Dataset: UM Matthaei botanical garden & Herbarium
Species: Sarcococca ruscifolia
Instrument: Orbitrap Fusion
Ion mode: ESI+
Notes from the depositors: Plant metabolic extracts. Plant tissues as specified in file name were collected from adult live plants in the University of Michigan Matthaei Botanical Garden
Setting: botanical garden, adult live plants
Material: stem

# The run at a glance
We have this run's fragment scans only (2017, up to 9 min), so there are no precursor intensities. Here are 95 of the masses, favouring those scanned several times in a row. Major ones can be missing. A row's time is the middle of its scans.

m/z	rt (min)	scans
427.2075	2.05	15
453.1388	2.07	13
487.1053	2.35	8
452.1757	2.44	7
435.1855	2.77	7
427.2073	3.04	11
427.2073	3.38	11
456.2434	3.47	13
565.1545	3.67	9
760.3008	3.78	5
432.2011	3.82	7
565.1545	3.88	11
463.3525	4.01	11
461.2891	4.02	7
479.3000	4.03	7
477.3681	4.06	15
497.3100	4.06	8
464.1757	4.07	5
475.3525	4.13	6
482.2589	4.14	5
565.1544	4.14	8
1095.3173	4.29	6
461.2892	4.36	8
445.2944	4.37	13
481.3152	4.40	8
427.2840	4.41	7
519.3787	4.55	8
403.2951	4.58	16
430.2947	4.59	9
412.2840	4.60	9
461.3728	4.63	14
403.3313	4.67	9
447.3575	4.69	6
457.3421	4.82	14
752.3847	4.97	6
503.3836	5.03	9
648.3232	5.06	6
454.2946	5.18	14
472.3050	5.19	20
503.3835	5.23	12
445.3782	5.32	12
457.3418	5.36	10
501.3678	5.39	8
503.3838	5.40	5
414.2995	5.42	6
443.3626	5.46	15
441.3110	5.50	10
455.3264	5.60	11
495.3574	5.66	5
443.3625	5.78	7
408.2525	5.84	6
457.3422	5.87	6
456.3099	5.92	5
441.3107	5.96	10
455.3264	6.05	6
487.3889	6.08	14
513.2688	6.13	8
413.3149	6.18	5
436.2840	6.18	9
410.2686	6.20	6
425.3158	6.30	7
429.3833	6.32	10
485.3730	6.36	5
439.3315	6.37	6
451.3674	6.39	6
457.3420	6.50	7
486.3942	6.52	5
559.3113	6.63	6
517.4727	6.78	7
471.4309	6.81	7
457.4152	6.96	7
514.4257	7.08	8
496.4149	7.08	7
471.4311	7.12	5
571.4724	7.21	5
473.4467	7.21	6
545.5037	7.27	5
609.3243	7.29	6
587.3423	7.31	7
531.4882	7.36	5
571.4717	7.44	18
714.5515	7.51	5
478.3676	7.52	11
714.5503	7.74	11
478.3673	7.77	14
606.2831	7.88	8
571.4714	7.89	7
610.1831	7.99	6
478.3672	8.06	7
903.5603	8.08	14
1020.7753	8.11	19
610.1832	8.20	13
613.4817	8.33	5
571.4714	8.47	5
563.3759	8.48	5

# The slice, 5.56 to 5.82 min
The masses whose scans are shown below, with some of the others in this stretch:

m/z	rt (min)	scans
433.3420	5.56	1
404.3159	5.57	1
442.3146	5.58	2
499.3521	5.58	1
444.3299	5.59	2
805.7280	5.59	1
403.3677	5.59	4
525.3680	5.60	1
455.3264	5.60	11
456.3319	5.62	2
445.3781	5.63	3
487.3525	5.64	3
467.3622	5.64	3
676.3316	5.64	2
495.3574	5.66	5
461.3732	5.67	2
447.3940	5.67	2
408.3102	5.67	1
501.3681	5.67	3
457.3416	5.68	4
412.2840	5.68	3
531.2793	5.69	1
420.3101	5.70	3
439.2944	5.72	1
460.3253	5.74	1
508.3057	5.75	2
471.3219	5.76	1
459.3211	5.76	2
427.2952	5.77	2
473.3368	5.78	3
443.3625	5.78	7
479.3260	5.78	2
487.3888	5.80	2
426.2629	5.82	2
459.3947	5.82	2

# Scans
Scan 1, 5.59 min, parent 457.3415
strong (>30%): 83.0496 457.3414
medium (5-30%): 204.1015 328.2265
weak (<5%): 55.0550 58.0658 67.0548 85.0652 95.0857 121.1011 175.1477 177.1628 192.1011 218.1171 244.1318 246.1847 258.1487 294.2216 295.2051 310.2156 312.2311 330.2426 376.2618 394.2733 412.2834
Likely formula C28H44N2O3 ([M+H]+, ion C28H45N2O3+). Estimated probability 0.95. Class: Steroids and steroid derivatives.
Annotated peaks: 457.3414: C28H45N2O3+ (precursor) | 412.2834: C26H38NO3+ (C2H7N lost) | 394.2733: C26H36NO2+ | 330.2426: C21H32NO2+ | 328.2265: C21H30NO2+ | 312.2311: C21H30NO+ | 310.2156: C21H28NO+ | 246.1847: C16H24NO+ | 218.1171: C13H16NO2+ | 204.1015: C12H14NO2+ | 85.0652: C5H9O+ | 83.0496: C5H7O+ | 55.0550: C4H7+
Chance of each structure for C28H44N2O3 [M+H]+: 21% CC(C)=CC(=O)NC1=CCC2(C)C(CC(O)C3C2CCC2(C)C3CCC2C(C)N(C)C)C1=O | 4% CC(C)=CC(=O)NC1=CCC2(C)C(CCC3C2CCC2(C)C3CC(O)C2C(C)N(C)C)C1=O | 75% something else

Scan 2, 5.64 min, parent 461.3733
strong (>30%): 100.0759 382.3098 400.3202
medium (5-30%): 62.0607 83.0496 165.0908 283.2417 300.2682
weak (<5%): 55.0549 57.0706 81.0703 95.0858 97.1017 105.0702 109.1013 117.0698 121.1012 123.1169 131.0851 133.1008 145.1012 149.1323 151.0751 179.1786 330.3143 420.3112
Likely formula C28H48N2O3 ([M+H]+, ion C28H49N2O3+). Estimated probability 0.88.
Annotated peaks: 400.3202: C26H42NO2+ (C2H7NO lost) | 382.3098: C26H40NO+ | 300.2682: C21H34N+ | 283.2417: C21H31+ | 165.0908: C10H13O2+ | 100.0759: C5H10NO+ | 83.0496: C5H7O+ | 62.0607: C2H8NO+

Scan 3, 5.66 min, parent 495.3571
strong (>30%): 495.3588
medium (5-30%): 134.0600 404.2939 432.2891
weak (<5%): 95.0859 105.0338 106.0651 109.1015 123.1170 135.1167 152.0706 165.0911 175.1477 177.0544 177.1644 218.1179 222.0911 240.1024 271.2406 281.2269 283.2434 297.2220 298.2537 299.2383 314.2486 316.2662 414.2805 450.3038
Ion formula probably C31H47N2O3+. Estimated probability 0.63.
Annotated peaks: 495.3588: C31H47N2O3+ (precursor) | 432.2891: C29H38NO2+ | 404.2939: C28H38NO+ (C3H9NO2 lost) | 314.2486: C21H32NO+ | 298.2537: C21H32N+ | 297.2220: C21H29O+ | 281.2269: C21H29+ | 240.1024: C15H14NO2+ | 222.0911: C15H12NO+ | 218.1179: C13H16NO2+ | 177.1644: C13H21+ | 177.0544: C10H9O3+ | 175.1477: C13H19+ | 165.0911: C10H13O2+ | 152.0706: C8H10NO2+ | 135.1167: C10H15+ | 134.0600: C8H8NO+ | 123.1170: C9H15+ | 109.1015: C8H13+ | 106.0651: C7H8N+ | 105.0338: C7H5O+ | 95.0859: C7H11+

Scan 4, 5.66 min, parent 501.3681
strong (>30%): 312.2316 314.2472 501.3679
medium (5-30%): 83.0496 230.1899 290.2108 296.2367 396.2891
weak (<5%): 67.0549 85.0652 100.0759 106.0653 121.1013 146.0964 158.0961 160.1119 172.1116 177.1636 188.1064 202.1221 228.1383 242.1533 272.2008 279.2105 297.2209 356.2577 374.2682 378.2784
Ion formula probably C30H49N2O4+. Estimated probability 0.76.
Annotated peaks: 501.3679: C30H49N2O4+ (precursor) | 396.2891: C26H38NO2+ | 374.2682: C23H36NO3+ | 356.2577: C23H34NO2+ | 314.2472: C21H32NO+ | 312.2316: C21H30NO+ | 296.2367: C21H30N+ | 290.2108: C18H28NO2+ | 230.1899: C16H24N+ | 202.1221: C13H16NO+ | 188.1064: C12H14NO+ | 177.1636: C13H21+ | 106.0653: C7H8N+ | 85.0652: C5H9O+ | 83.0496: C5H7O+

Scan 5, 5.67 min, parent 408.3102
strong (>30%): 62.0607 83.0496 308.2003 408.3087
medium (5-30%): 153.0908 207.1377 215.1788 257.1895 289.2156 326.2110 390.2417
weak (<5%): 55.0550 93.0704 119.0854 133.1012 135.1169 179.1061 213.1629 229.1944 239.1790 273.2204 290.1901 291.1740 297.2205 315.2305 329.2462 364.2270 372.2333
Ion formula probably C24H42NO4+. Estimated probability 0.82.
Annotated peaks: 408.3087: C24H42NO4+ (precursor) | 289.2156: C19H29O2+ | 215.1788: C16H23+ | 207.1377: C13H19O2+ | 179.1061: C11H15O2+ | 153.0908: C9H13O2+ | 119.0854: C9H11+ | 83.0496: C5H7O+ | 62.0607: C2H8NO+

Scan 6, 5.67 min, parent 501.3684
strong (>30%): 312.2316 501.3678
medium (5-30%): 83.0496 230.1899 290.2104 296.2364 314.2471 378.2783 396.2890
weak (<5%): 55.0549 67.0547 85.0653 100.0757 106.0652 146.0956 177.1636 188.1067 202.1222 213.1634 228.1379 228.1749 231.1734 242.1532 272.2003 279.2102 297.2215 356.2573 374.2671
Ion formula probably C30H49N2O4+. Estimated probability 0.76.
Annotated peaks: 501.3678: C30H49N2O4+ (precursor) | 396.2890: C26H38NO2+ | 356.2573: C23H34NO2+ | 314.2471: C21H32NO+ | 312.2316: C21H30NO+ | 296.2364: C21H30N+ | 290.2104: C18H28NO2+ | 230.1899: C16H24N+ | 228.1379: C15H18NO+ | 202.1222: C13H16NO+ | 188.1067: C12H14NO+ | 177.1636: C13H21+ | 85.0653: C5H9O+ | 83.0496: C5H7O+

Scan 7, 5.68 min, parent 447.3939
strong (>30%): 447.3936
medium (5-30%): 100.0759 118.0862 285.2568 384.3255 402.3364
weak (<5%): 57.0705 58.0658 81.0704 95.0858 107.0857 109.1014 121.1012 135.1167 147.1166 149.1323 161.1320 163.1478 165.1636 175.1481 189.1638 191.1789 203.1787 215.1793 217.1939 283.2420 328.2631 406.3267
Candidate ion formulas, none certain: C28H51N2O2+ 0.70. The first would be C28H50N2O2 as [M+H]+. Assuming C28H51N2O2+: peaks explained: 402.3364 C26H44NO2+, 384.3255 C26H42NO+, 285.2568 C21H33+, 215.1793 C16H23+, 203.1787 C15H23+, 191.1789 C14H23+, 189.1638 C14H21+, 175.1481 C13H19+, 165.1636 C12H21+, 163.1478 C12H19+, 161.1320 C12H17+, 149.1323 C11H17+, 147.1166 C11H15+, 135.1167 C10H15+, 121.1012 C9H13+, 118.0862 C5H12NO2+, 109.1014 C8H13+, 107.0857 C8H11+, 100.0759 C5H10NO+, 95.0858 C7H11+, 81.0704 C6H9+, 58.0658 C3H8N+, 57.0705 C4H9+. Losses from the precursor: C2H7N to 402.3364.

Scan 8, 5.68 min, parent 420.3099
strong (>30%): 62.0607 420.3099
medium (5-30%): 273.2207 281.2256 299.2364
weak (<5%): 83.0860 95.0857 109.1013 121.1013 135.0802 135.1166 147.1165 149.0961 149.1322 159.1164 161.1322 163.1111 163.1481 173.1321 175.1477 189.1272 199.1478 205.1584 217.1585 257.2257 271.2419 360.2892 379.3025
Ion formula probably C25H42NO4+. Estimated probability 0.81.
Annotated peaks: 420.3099: C25H42NO4+ (precursor) | 360.2892: C23H38NO2+ (C2H4O2 lost) | 299.2364: C21H31O+ | 273.2207: C19H29O+ | 257.2257: C19H29+ | 217.1585: C15H21O+ | 161.1322: C12H17+ | 135.1166: C10H15+ | 135.0802: C9H11O+ | 62.0607: C2H8NO+

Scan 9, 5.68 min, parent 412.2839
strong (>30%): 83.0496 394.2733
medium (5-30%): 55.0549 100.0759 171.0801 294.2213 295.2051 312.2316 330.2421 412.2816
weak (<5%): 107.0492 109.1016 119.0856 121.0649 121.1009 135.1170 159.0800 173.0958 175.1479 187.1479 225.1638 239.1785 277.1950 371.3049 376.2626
Ion formula C26H38NO3+; adduct and structure open. Estimated probability 1.00.
Annotated peaks: 412.2816: C26H38NO3+ (precursor) | 394.2733: C26H36NO2+ (H2O lost) | 330.2421: C21H32NO2+ (C5H6O lost) | 312.2316: C21H30NO+ | 295.2051: C21H27O+ | 294.2213: C21H28N+ | 171.0801: C12H11O+ | 100.0759: C5H10NO+ | 83.0496: C5H7O+ | 55.0549: C4H7+

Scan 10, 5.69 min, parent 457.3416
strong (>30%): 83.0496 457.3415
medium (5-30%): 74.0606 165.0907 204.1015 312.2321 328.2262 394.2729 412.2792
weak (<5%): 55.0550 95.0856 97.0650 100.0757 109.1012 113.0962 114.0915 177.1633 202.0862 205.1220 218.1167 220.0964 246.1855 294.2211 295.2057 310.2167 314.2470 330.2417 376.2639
Likely formula C28H44N2O3 ([M+H]+, ion C28H45N2O3+). Estimated probability 0.93.
Annotated peaks: 457.3415: C28H45N2O3+ (precursor) | 394.2729: C26H36NO2+ | 376.2639: C26H34NO+ | 328.2262: C21H30NO2+ | 314.2470: C21H32NO+ | 312.2321: C21H30NO+ | 295.2057: C21H27O+ | 246.1855: C16H24NO+ | 218.1167: C13H16NO2+ | 204.1015: C12H14NO2+ | 177.1633: C13H21+ | 165.0907: C10H13O2+ | 114.0915: C6H12NO+ | 100.0757: C5H10NO+ | 95.0856: C7H11+ | 83.0496: C5H7O+ | 74.0606: C3H8NO+ | 55.0550: C4H7+
Chance of each structure for C28H44N2O3 [M+H]+: 21% CC(C)=CC(=O)NC1=CCC2(C)C(CC(O)C3C2CCC2(C)C3CCC2C(C)N(C)C)C1=O | 4% CC(C)=CC(=O)NC1=CCC2(C)C(CCC3C2CCC2(C)C3CC(O)C2C(C)N(C)C)C1=O | 75% something else

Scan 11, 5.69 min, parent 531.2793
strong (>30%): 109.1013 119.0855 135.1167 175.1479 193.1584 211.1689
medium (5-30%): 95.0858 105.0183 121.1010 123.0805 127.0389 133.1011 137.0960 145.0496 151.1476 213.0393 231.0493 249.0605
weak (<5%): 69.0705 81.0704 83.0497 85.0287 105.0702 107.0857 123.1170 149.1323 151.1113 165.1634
Level 3: related to the [M+H]+ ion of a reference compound, CC1=CC(=O)CC(C)(C)C1CCC(C)OC1OC(COC2OCC(O)C(O)C2O)C(O)C(O)C1O, with +C2H2 (+26.0157 Da). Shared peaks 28, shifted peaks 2. Formula C26H42O11, [M+H]+. Likely change: C2H2 more (two carbons and a double bond). The link is tentative.
Annotated peaks: 211.1689: C13H23O2+ | 193.1584: C13H21O+ | 175.1479: C13H19+ | 165.1634: C12H21+ | 151.1476: C11H19+ | 151.1113: C10H15O+ | 149.1323: C11H17+ | 137.0960: C9H13O+ | 135.1167: C10H15+ | 133.1011: C10H13+ | 123.1170: C9H15+ | 123.0805: C8H11O+ | 121.1010: C9H13+ | 119.0855: C9H11+ | 109.1013: C8H13+ | 107.0857: C8H11+ | 105.0702: C8H9+ | 95.0858: C7H11+ | 85.0287: C4H5O2+ | 83.0497: C5H7O+ | 81.0704: C6H9+

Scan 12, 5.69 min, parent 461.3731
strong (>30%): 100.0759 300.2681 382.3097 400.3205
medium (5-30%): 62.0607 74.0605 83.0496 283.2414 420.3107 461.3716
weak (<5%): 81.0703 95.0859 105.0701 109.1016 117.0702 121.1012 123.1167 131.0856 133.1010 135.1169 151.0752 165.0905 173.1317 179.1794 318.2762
Likely formula C28H48N2O3 ([M+H]+, ion C28H49N2O3+). Estimated probability 0.88.
Annotated peaks: 461.3716: C28H49N2O3+ (precursor) | 400.3205: C26H42NO2+ (C2H7NO lost) | 382.3097: C26H40NO+ | 300.2681: C21H34N+ | 283.2414: C21H31+ | 100.0759: C5H10NO+ | 83.0496: C5H7O+ | 74.0605: C3H8NO+ | 62.0607: C2H8NO+

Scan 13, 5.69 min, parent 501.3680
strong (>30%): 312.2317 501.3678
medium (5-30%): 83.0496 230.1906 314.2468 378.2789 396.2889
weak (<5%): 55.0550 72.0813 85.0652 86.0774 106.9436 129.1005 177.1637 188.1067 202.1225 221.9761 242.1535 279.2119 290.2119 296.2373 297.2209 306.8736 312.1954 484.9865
Ion formula probably C30H49N2O4+. Estimated probability 0.76.
Annotated peaks: 501.3678: C30H49N2O4+ (precursor) | 396.2889: C26H38NO2+ | 314.2468: C21H32NO+ | 312.2317: C21H30NO+ | 312.1954: C20H26NO2+ | 297.2209: C21H29O+ | 296.2373: C21H30N+ | 290.2119: C18H28NO2+ | 242.1535: C16H20NO+ | 230.1906: C16H24N+ | 202.1225: C13H16NO+ | 188.1067: C12H14NO+ | 177.1637: C13H21+ | 85.0652: C5H9O+ | 83.0496: C5H7O+ | 72.0813: C4H10N+

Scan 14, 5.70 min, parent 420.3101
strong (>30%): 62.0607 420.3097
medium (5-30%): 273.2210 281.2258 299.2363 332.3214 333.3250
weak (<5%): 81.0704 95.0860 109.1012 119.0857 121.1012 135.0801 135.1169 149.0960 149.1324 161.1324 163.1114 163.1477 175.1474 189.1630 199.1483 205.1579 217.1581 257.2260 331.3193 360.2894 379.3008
Ion formula probably C25H42NO4+. Estimated probability 0.81.
Annotated peaks: 420.3097: C25H42NO4+ (precursor) | 360.2894: C23H38NO2+ (C2H4O2 lost) | 299.2363: C21H31O+ | 273.2210: C19H29O+ | 257.2260: C19H29+ | 175.1474: C13H19+ | 161.1324: C12H17+ | 149.1324: C11H17+ | 135.1169: C10H15+ | 135.0801: C9H11O+ | 121.1012: C9H13+ | 109.1012: C8H13+ | 95.0860: C7H11+ | 62.0607: C2H8NO+

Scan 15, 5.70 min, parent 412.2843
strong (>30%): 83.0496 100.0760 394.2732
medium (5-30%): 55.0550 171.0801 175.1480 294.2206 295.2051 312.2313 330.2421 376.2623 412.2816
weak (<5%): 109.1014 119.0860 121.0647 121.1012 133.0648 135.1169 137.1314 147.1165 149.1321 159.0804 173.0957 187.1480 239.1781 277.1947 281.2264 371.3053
Ion formula C26H38NO3+; adduct and structure open. Estimated probability 1.00.
Annotated peaks: 412.2816: C26H38NO3+ (precursor) | 394.2732: C26H36NO2+ (H2O lost) | 376.2623: C26H34NO+ (2 H2O lost) | 330.2421: C21H32NO2+ (C5H6O lost) | 312.2313: C21H30NO+ | 295.2051: C21H27O+ | 294.2206: C21H28N+ | 277.1947: C21H25+ | 175.1480: C13H19+ | 171.0801: C12H11O+ | 100.0760: C5H10NO+ | 83.0496: C5H7O+ | 55.0550: C4H7+

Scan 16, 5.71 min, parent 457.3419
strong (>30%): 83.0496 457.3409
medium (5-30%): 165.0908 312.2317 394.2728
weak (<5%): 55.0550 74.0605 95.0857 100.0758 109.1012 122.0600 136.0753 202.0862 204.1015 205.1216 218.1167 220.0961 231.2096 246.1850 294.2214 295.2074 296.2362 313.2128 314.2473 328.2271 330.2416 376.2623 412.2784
Likely formula C28H44N2O3 ([M+H]+, ion C28H45N2O3+). Estimated probability 0.92.
Annotated peaks: 457.3409: C28H45N2O3+ (precursor) | 394.2728: C26H36NO2+ | 376.2623: C26H34NO+ | 328.2271: C21H30NO2+ | 314.2473: C21H32NO+ | 312.2317: C21H30NO+ | 294.2214: C21H28N+ | 246.1850: C16H24NO+ | 220.0961: C12H14NO3+ | 204.1015: C12H14NO2+ | 202.0862: C12H12NO2+ | 165.0908: C10H13O2+ | 122.0600: C7H8NO+ | 100.0758: C5H10NO+ | 95.0857: C7H11+ | 83.0496: C5H7O+ | 74.0605: C3H8NO+ | 55.0550: C4H7+
Chance of each structure for C28H44N2O3 [M+H]+: 16% CC(C)=CC(=O)NC1=CCC2(C)C(CC(O)C3C2CCC2(C)C3CCC2C(C)N(C)C)C1=O | 84% something else

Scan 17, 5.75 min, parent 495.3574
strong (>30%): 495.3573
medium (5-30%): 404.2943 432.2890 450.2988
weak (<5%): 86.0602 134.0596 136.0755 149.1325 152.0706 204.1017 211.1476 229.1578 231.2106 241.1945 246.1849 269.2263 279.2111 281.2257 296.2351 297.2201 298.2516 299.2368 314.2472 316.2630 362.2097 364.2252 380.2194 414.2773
Likely formula C31H46N2O3 ([M+H]+, ion C31H47N2O3+). Estimated probability 0.87.
Annotated peaks: 495.3573: C31H47N2O3+ (precursor) | 450.2988: C29H40NO3+ (C2H7N lost) | 432.2890: C29H38NO2+ | 404.2943: C28H38NO+ (C3H9NO2 lost) | 316.2630: C21H34NO+ | 314.2472: C21H32NO+ | 299.2368: C21H31O+ | 281.2257: C21H29+ | 279.2111: C21H27+ | 246.1849: C16H24NO+ | 231.2106: C17H27+ | 134.0596: C8H8NO+

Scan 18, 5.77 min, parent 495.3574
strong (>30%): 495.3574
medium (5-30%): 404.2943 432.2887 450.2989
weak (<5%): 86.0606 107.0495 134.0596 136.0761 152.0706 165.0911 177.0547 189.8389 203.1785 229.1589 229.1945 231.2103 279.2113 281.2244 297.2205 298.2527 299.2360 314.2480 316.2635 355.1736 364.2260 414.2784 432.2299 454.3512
Likely formula C31H46N2O3 ([M+H]+, ion C31H47N2O3+). Estimated probability 0.87. Class: Steroids and steroid derivatives.
Annotated peaks: 495.3574: C31H47N2O3+ (precursor) | 450.2989: C29H40NO3+ (C2H7N lost) | 432.2887: C29H38NO2+ | 414.2784: C29H36NO+ | 404.2943: C28H38NO+ (C3H9NO2 lost) | 364.2260: C24H30NO2+ | 316.2635: C21H34NO+ | 314.2480: C21H32NO+ | 299.2360: C21H31O+ | 298.2527: C21H32N+ | 297.2205: C21H29O+ | 279.2113: C21H27+ | 231.2103: C17H27+ | 177.0547: C10H9O3+ | 165.0911: C10H13O2+ | 134.0596: C8H8NO+

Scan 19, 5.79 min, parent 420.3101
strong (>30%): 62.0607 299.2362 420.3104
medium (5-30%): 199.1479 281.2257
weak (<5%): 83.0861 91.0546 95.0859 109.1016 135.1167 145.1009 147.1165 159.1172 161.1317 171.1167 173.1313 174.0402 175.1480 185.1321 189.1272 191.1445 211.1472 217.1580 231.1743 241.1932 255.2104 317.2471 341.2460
Ion formula probably C25H42NO4+. Estimated probability 0.81.
Annotated peaks: 420.3104: C25H42NO4+ (precursor) | 299.2362: C21H31O+ | 255.2104: C19H27+ | 217.1580: C15H21O+ | 199.1479: C15H19+ | 189.1272: C13H17O+ | 175.1480: C13H19+ | 171.1167: C13H15+ | 159.1172: C12H15+ | 135.1167: C10H15+ | 91.0546: C7H7+ | 62.0607: C2H8NO+

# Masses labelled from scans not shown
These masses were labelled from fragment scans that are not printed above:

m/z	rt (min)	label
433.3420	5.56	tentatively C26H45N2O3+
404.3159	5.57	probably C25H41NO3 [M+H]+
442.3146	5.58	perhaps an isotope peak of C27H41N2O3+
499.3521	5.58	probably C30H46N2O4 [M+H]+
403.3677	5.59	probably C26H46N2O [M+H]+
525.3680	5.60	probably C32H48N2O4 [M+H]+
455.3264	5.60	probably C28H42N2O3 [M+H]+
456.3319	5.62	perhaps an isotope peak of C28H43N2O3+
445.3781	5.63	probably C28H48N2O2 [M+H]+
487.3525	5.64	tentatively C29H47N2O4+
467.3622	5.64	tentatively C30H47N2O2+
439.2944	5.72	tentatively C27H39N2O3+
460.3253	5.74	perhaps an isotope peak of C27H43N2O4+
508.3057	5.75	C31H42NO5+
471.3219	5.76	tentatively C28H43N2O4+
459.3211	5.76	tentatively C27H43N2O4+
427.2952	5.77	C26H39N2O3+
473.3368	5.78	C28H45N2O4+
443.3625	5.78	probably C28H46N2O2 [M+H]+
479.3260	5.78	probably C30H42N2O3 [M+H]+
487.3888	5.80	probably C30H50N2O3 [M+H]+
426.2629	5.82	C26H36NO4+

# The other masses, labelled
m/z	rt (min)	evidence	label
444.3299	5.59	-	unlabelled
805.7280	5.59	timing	probably [2M+H]+ of the molecule that gives 403.3677 (C26H46N2O)
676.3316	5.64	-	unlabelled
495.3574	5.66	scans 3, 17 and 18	probably C31H46N2O3 [M+H]+
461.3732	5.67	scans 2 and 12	probably C28H48N2O3 [M+H]+
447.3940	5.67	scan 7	unlabelled
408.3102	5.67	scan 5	tentatively C24H42NO4+
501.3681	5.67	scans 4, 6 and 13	tentatively C30H49N2O4+
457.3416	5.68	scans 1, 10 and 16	probably C28H44N2O3 [M+H]+
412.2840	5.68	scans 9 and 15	C26H38NO3+
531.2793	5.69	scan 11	probably C26H42O11 [M+H]+
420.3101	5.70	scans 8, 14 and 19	tentatively C25H42NO4+
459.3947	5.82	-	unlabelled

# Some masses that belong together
- At 5.59 min, 2 masses probably come from one molecule, C26H46N2O: 403.3677 [M+H]+ and 805.7280 [2M+H]+.